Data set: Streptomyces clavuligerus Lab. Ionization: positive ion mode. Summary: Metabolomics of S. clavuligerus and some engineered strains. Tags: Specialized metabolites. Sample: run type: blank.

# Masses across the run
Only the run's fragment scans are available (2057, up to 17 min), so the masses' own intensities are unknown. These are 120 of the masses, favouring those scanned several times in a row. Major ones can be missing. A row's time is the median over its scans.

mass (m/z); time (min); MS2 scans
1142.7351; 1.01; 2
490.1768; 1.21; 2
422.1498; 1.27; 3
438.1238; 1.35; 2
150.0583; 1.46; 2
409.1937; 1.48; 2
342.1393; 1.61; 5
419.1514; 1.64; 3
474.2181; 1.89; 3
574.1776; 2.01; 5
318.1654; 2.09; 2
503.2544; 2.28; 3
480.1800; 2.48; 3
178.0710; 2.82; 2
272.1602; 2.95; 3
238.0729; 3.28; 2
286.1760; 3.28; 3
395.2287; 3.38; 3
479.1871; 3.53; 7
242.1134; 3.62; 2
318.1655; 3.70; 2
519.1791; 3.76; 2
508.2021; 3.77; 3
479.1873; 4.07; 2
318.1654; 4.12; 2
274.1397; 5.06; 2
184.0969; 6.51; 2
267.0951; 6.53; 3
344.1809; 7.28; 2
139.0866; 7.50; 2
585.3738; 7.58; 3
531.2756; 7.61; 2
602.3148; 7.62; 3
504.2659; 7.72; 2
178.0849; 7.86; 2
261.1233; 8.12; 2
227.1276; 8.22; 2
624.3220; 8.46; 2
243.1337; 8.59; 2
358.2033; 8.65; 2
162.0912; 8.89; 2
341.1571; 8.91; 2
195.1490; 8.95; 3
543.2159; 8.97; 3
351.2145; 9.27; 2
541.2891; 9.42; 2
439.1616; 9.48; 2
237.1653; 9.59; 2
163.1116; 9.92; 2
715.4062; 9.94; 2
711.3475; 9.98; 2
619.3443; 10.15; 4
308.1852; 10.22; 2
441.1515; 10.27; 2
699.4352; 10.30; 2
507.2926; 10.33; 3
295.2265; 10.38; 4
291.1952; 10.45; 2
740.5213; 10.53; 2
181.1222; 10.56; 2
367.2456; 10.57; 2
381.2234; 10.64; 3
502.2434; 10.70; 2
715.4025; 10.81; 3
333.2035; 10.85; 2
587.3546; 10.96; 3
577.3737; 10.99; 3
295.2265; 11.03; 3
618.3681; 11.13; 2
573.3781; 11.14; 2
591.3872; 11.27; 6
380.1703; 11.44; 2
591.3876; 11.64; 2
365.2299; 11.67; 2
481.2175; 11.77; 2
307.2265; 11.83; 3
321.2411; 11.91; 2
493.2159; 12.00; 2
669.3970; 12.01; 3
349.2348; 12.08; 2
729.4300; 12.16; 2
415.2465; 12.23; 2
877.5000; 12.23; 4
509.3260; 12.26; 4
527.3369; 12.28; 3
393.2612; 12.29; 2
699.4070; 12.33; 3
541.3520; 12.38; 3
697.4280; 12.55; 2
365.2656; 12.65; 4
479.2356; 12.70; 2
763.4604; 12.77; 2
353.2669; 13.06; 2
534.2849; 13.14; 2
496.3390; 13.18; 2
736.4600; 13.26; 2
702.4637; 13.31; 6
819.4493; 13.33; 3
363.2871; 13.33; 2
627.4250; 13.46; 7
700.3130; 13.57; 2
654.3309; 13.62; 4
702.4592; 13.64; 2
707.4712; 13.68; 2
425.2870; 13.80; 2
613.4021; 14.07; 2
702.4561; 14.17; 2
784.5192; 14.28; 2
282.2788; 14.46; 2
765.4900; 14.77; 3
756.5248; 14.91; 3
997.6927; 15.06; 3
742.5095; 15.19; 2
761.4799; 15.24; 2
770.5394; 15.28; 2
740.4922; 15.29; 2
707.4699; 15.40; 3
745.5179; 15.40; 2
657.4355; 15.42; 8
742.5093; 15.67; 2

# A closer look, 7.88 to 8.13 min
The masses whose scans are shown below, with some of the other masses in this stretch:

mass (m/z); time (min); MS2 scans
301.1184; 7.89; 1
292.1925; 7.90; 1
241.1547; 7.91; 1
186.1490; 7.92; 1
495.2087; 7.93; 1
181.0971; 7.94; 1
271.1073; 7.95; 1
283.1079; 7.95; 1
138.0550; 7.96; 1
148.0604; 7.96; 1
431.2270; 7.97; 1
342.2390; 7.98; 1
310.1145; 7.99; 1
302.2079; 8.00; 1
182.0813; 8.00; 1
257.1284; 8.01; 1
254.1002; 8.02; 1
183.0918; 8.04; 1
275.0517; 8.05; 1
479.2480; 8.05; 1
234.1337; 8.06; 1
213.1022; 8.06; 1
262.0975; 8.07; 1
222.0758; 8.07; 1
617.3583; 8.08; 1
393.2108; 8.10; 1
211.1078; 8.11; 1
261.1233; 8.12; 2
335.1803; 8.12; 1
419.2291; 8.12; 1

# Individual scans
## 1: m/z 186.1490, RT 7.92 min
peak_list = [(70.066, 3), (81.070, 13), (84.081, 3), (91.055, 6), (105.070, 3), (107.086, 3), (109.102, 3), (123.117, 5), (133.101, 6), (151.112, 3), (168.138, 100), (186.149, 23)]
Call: Likely formula C10H19NO2 ([M+H]+, ion C10H20NO2+). (p = 0.84).
Candidates for C10H19NO2 [M+H]+, with the chance of each:
Atagabalin, CC1CC(CN)(CC(=O)O)CC1C 23%
10-aminodec-4-enoic acid, NCCCCCC=CCCC(=O)O 6%
2-[1-(aminomethyl)cycloheptyl]acetic acid, NCC1(CC(=O)O)CCCCCC1 4%
not listed 67%
Peak assignments:
m/z 81.070 C6H9+
m/z 91.055 C7H7+
m/z 123.117 C9H15+
m/z 133.101 C10H13+
m/z 168.138 C10H18NO+
m/z 186.149 C10H20NO2+ (precursor)

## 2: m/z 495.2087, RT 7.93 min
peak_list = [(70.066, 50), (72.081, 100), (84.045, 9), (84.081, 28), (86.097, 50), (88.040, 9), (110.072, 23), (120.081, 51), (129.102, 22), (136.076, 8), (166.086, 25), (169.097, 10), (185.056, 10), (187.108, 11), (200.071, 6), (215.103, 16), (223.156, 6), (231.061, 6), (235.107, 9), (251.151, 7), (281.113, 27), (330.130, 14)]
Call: By mass alone: 169.097 C8H13N2O2+, 136.076 C8H10NO+, 129.102 C6H13N2O+, 120.081 C8H10N+, 110.072 C5H8N3+, 88.040 C3H6NO2+, 86.097 C5H12N+, 84.081 C5H10N+, 84.045 C4H6NO+, 72.081 C4H10N+, 70.066 C4H8N+. Candidate ion formulas, none certain: C22H31N4O9+, score 0.12.

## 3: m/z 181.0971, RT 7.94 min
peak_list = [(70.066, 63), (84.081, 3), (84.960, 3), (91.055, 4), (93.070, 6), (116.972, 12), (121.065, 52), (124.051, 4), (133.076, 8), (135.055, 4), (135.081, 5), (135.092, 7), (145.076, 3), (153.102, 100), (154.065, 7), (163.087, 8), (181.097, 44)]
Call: The ion is C9H13N2O2+. (p = 0.98).
Peak assignments:
m/z 70.066 C4H8N+
m/z 93.070 C7H9+
m/z 121.065 C8H9O+
m/z 133.076 C8H9N2+
m/z 135.092 C8H11N2+
m/z 153.102 C8H13N2O+
m/z 163.087 C9H11N2O+
m/z 181.097 C9H13N2O2+ (precursor)

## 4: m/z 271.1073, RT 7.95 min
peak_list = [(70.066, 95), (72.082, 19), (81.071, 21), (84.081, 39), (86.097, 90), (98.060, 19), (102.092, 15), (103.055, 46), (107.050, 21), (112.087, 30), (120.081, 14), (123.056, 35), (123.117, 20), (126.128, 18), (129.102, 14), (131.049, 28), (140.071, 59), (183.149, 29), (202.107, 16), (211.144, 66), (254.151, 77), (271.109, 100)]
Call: By mass alone: 140.071 C7H10NO2+, 129.102 C6H13N2O+, 123.117 C9H15+, 123.056 C6H7N2O+, 120.081 C8H10N+, 112.087 C5H10N3+, 107.050 C7H7O+, 103.055 C8H7+, 102.092 C5H12NO+, 98.060 C5H8NO+, 86.097 C5H12N+, 84.081 C5H10N+, 81.071 C6H9+, 70.066 C4H8N+.

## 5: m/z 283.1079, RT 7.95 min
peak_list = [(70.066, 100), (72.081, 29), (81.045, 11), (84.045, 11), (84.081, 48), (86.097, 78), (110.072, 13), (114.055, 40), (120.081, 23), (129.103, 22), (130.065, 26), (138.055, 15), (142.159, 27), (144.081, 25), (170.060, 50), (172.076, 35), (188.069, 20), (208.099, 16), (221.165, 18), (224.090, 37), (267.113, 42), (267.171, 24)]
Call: The ion is C16H15N2O3+. Another ion of the same compound would help confirm this.

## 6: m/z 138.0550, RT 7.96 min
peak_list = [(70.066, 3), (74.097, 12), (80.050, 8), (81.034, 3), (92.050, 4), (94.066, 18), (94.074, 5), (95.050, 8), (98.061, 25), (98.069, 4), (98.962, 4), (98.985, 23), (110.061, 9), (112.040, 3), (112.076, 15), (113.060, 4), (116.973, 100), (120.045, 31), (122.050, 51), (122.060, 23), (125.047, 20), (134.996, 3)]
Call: The ion is C7H8NO2+. Some main peaks are unassigned, so the spectrum may be mixed.

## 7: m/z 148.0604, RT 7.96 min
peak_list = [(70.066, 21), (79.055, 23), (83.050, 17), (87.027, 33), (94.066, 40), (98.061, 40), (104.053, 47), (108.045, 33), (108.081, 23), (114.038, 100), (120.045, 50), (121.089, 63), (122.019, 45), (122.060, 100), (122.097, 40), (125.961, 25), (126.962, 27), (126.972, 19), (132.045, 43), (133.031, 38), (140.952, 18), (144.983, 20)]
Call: Ion formula probably C5H10NO4+. Some main peaks are unassigned, so the spectrum may be mixed.

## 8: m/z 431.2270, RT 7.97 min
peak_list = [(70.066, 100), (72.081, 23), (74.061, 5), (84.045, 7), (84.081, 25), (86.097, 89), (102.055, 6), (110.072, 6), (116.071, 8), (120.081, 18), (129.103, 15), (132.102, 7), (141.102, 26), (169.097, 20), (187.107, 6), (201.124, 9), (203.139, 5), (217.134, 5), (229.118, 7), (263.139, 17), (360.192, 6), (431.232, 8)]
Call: By mass alone: 169.097 C8H13N2O2+, 141.102 C7H13N2O+, 132.102 C6H14NO2+, 129.103 C6H13N2O+, 120.081 C8H10N+, 116.071 C5H10NO2+, 110.072 C5H8N3+, 102.055 C4H8NO2+, 86.097 C5H12N+, 84.081 C5H10N+, 84.045 C4H6NO+, 72.081 C4H10N+, 70.066 C4H8N+.

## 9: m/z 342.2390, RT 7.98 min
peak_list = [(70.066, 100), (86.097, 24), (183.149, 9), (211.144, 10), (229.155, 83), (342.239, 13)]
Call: Level 2: diprotin A | C17H31N3O4 | [M+H]+ | C(C)(CC)C(N)C(=O)N1CCCC1C(=O)NC(C(=O)O)C(C)CC Isomers are not excluded.
Peak assignments:
m/z 70.066 C4H8N+
m/z 86.097 C5H12N+
m/z 183.149 C10H19N2O+
m/z 211.144 C11H19N2O2+
m/z 229.155 C11H21N2O3+
m/z 342.239 C17H32N3O4+ (precursor)

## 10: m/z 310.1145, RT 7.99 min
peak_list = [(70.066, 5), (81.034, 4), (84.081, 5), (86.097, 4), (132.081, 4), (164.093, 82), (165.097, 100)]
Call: Ion formula probably C12H16N5O5+.

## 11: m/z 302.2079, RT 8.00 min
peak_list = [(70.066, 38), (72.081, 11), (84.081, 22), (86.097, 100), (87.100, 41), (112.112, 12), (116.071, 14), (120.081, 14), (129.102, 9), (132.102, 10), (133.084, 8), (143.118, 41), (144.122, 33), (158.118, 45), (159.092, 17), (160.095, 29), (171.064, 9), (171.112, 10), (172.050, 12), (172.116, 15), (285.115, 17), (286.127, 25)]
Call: By mass alone: 158.118 C8H16NO2+, 143.118 C7H15N2O+, 132.102 C6H14NO2+, 129.102 C6H13N2O+, 120.081 C8H10N+, 116.071 C5H10NO2+, 112.112 C7H14N+, 86.097 C5H12N+, 84.081 C5H10N+, 72.081 C4H10N+, 70.066 C4H8N+. Candidate ion formulas, none certain: C14H28N3O4+, score 0.09.

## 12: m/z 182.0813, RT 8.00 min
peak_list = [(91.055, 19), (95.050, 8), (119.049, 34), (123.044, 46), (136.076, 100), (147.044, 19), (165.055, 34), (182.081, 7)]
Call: The ion is C9H12NO3+. (p = 1.00).
Peak assignments:
m/z 91.055 C7H7+
m/z 95.050 C6H7O+
m/z 119.049 C8H7O+
m/z 123.044 C7H7O2+
m/z 136.076 C8H10NO+
m/z 147.044 C9H7O2+
m/z 165.055 C9H9O3+
m/z 182.081 C9H12NO3+ (precursor)

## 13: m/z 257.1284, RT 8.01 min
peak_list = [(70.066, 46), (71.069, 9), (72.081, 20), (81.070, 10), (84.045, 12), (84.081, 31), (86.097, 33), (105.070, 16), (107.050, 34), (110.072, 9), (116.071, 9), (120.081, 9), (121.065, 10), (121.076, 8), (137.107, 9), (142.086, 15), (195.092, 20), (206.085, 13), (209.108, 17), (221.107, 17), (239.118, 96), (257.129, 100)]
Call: The ion is C15H17N2O2+. (p = 0.98).
Peak assignments:
m/z 70.066 C4H8N+
m/z 72.081 C4H10N+
m/z 81.070 C6H9+
m/z 84.045 C4H6NO+
m/z 84.081 C5H10N+
m/z 86.097 C5H12N+
m/z 105.070 C8H9+
m/z 107.050 C7H7O+
m/z 116.071 C5H10NO2+
m/z 120.081 C8H10N+
m/z 121.065 C8H9O+
m/z 121.076 C7H9N2+
m/z 137.107 C8H13N2+
m/z 142.086 C7H12NO2+
m/z 195.092 C13H11N2+
m/z 206.085 C14H10N2+•
m/z 209.108 C14H13N2+
m/z 221.107 C15H13N2+
m/z 239.118 C15H15N2O+
m/z 257.129 C15H17N2O2+ (precursor)

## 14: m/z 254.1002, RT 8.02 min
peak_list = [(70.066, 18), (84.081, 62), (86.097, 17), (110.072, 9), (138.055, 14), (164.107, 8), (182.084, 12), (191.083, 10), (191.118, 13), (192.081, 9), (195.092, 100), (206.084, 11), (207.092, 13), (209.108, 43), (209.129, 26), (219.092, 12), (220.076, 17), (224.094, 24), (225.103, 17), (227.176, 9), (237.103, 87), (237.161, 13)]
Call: By mass alone: 110.072 C5H8N3+, 86.097 C5H12N+, 84.081 C5H10N+, 70.066 C4H8N+.

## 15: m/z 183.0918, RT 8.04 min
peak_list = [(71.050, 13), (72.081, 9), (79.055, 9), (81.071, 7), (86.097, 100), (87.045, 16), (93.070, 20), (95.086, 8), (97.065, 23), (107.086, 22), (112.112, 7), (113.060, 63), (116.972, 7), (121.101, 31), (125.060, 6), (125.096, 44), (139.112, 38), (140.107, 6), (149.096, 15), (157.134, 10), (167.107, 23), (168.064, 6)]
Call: Ion formula probably C12H11N2+. The call may need more than this one scan. Some main peaks are unassigned, so the spectrum may be mixed.

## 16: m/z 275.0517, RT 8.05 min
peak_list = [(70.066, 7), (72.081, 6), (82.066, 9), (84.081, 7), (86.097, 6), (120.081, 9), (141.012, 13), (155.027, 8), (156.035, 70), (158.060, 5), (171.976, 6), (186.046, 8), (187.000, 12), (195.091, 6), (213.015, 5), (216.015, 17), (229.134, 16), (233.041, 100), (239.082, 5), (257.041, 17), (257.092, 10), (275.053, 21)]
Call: Precursor loses H2O to 257.041, C2H2O to 233.041. Candidate ion formulas, none certain: C10H15N2O3S2+, score 0.75. The first would be C10H14N2O3S2 as [M+H]+. Assuming C10H15N2O3S2+: fragments: 257.041 C10H13N2O2S2+, 233.041 C8H13N2O2S2+, 216.015 C8H10NO2S2+, 213.015 C8H9N2OS2+, 187.000 C6H7N2OS2+, 158.060 C10H8NO+, 155.027 C6H7N2OS+, 141.012 C5H5N2OS+, 120.081 C8H10N+, 86.097 C5H12N+, 84.081 C5H10N+, 82.066 C5H8N+, 72.081 C4H10N+, 70.066 C4H8N+.

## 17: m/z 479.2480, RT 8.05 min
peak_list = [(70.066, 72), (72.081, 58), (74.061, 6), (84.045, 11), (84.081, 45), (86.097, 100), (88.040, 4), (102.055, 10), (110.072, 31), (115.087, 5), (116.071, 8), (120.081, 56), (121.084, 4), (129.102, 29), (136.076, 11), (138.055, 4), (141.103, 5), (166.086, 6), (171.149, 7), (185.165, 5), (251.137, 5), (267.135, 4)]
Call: Likely formula C23H34N4O7 ([M+H]+, ion C23H35N4O7+). (p = 0.95).
Peak assignments:
m/z 70.066 C4H8N+
m/z 72.081 C4H10N+
m/z 74.061 C3H8NO+
m/z 84.045 C4H6NO+
m/z 84.081 C5H10N+
m/z 86.097 C5H12N+
m/z 88.040 C3H6NO2+
m/z 102.055 C4H8NO2+
m/z 110.072 C5H8N3+
m/z 115.087 C5H11N2O+
m/z 116.071 C5H10NO2+
m/z 120.081 C8H10N+
m/z 129.102 C6H13N2O+
m/z 136.076 C8H10NO+
m/z 138.055 C7H8NO2+
m/z 141.103 C7H13N2O+
m/z 166.086 C9H12NO2+
m/z 171.149 C9H19N2O+
m/z 185.165 C10H21N2O+
m/z 267.135 C13H19N2O4+

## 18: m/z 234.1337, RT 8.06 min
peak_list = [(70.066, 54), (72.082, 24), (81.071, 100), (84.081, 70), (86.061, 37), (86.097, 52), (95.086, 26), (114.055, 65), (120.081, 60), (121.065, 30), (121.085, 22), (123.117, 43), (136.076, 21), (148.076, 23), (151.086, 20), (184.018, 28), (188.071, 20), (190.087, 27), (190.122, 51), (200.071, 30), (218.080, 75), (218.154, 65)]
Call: Ion formula probably C10H20NO5+. (p = 0.80).
Peak assignments:
m/z 70.066 C4H8N+
m/z 72.082 C4H10N+
m/z 81.071 C6H9+
m/z 84.081 C5H10N+
m/z 86.061 C4H8NO+
m/z 86.097 C5H12N+
m/z 95.086 C7H11+
m/z 114.055 C5H8NO2+
m/z 120.081 C8H10N+
m/z 121.065 C8H9O+
m/z 123.117 C9H15+
m/z 136.076 C8H10NO+
m/z 148.076 C9H10NO+

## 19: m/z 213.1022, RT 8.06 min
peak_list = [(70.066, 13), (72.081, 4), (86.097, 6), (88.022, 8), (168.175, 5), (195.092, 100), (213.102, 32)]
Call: Likely formula C13H12N2O ([M+H]+, ion C13H13N2O+). (p = 0.97).
Candidates for C13H12N2O [M+H]+, with the chance of each:
Cordysinin C, CC(O)c1nccc2c1[nH]c1ccccc12 17%
2-(9H-beta-Carbolin-1-yl)ethanol, OCCc1nccc2c1[nH]c1ccccc12 5%
1-(9H-pyrido[3,4-b]indol-3-yl)ethanol, CC(O)c1cc2c(cn1)[nH]c1ccccc12 3%
not listed 75%
Peak assignments:
m/z 70.066 C4H8N+
m/z 195.092 C13H11N2+
m/z 213.102 C13H13N2O+ (precursor)

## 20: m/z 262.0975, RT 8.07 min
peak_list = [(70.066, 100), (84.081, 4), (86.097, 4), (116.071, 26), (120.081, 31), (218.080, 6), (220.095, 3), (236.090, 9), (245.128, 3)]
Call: By mass alone: 120.081 C8H10N+, 116.071 C5H10NO2+, 70.066 C4H8N+. Candidate ion formulas, none certain: C16H12N3O+, score 0.48.

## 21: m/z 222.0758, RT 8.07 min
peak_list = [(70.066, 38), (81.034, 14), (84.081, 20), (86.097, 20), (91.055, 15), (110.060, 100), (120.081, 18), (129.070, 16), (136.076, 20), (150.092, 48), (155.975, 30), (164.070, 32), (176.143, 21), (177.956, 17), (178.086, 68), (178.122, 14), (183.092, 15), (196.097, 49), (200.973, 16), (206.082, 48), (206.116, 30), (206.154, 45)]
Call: Ion formula probably C11H12NO4+. (p = 0.59).
Peak assignments:
m/z 70.066 C4H8N+
m/z 81.034 C5H5O+
m/z 91.055 C7H7+
m/z 110.060 C6H8NO+
m/z 120.081 C8H10N+
m/z 129.070 C10H9+
m/z 136.076 C8H10NO+
m/z 150.092 C9H12NO+
m/z 164.070 C9H10NO2+
m/z 178.086 C10H12NO2+

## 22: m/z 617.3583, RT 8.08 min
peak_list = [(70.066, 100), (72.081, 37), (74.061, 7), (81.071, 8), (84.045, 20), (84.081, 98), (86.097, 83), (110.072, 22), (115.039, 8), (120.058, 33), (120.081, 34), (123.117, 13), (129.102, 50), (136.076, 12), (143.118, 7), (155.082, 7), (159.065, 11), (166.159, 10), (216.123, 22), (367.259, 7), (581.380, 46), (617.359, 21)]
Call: By mass alone: 166.159 C11H20N+, 155.082 C7H11N2O2+, 143.118 C7H15N2O+, 136.076 C8H10NO+, 129.102 C6H13N2O+, 123.117 C9H15+, 120.081 C8H10N+, 115.039 C5H7O3+, 110.072 C5H8N3+, 86.097 C5H12N+, 84.081 C5H10N+, 84.045 C4H6NO+, 81.071 C6H9+, 74.061 C3H8NO+, 72.081 C4H10N+, 70.066 C4H8N+.

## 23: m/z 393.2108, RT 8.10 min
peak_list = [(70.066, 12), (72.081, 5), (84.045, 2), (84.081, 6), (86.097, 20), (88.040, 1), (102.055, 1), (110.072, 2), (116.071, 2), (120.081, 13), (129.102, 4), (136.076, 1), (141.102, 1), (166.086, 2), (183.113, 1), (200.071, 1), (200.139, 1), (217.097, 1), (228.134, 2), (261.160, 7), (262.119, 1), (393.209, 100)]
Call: By mass alone: 141.102 C7H13N2O+, 136.076 C8H10NO+, 129.102 C6H13N2O+, 120.081 C8H10N+, 116.071 C5H10NO2+, 110.072 C5H8N3+, 86.097 C5H12N+, 84.081 C5H10N+, 84.045 C4H6NO+, 72.081 C4H10N+, 70.066 C4H8N+.

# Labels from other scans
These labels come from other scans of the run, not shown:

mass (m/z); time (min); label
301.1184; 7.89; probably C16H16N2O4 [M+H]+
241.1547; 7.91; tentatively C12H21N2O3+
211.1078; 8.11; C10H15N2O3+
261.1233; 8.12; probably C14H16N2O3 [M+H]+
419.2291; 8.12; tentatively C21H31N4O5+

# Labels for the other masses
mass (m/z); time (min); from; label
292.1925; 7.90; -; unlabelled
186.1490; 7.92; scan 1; probably C10H19NO2 [M+H]+
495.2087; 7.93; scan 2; unlabelled
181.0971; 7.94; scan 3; C9H13N2O2+
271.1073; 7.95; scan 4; unlabelled
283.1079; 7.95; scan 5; probably C16H15N2O3+
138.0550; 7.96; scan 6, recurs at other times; probably C7H8NO2+ (the spectrum may be mixed) (perhaps background, or a peak's tail)
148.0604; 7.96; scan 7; tentatively C5H10NO4+ (the spectrum may be mixed)
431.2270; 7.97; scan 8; unlabelled
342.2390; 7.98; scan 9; putatively diprotin A or an isomer, C17H31N3O4 [M+H]+
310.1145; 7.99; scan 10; tentatively C12H16N5O5+
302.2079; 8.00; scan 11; unlabelled
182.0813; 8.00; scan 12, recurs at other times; C9H12NO3+ (perhaps background, or a peak's tail)
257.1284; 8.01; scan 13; C15H17N2O2+
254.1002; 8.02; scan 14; unlabelled
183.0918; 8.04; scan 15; tentatively C12H11N2+ (the spectrum may be mixed)
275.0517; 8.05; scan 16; unlabelled
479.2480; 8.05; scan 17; probably C23H34N4O7 [M+H]+
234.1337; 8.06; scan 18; tentatively C10H20NO5+
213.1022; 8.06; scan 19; probably C13H12N2O [M+H]+
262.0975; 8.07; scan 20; unlabelled
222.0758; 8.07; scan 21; tentatively C11H12NO4+
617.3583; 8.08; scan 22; unlabelled
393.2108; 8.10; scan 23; unlabelled
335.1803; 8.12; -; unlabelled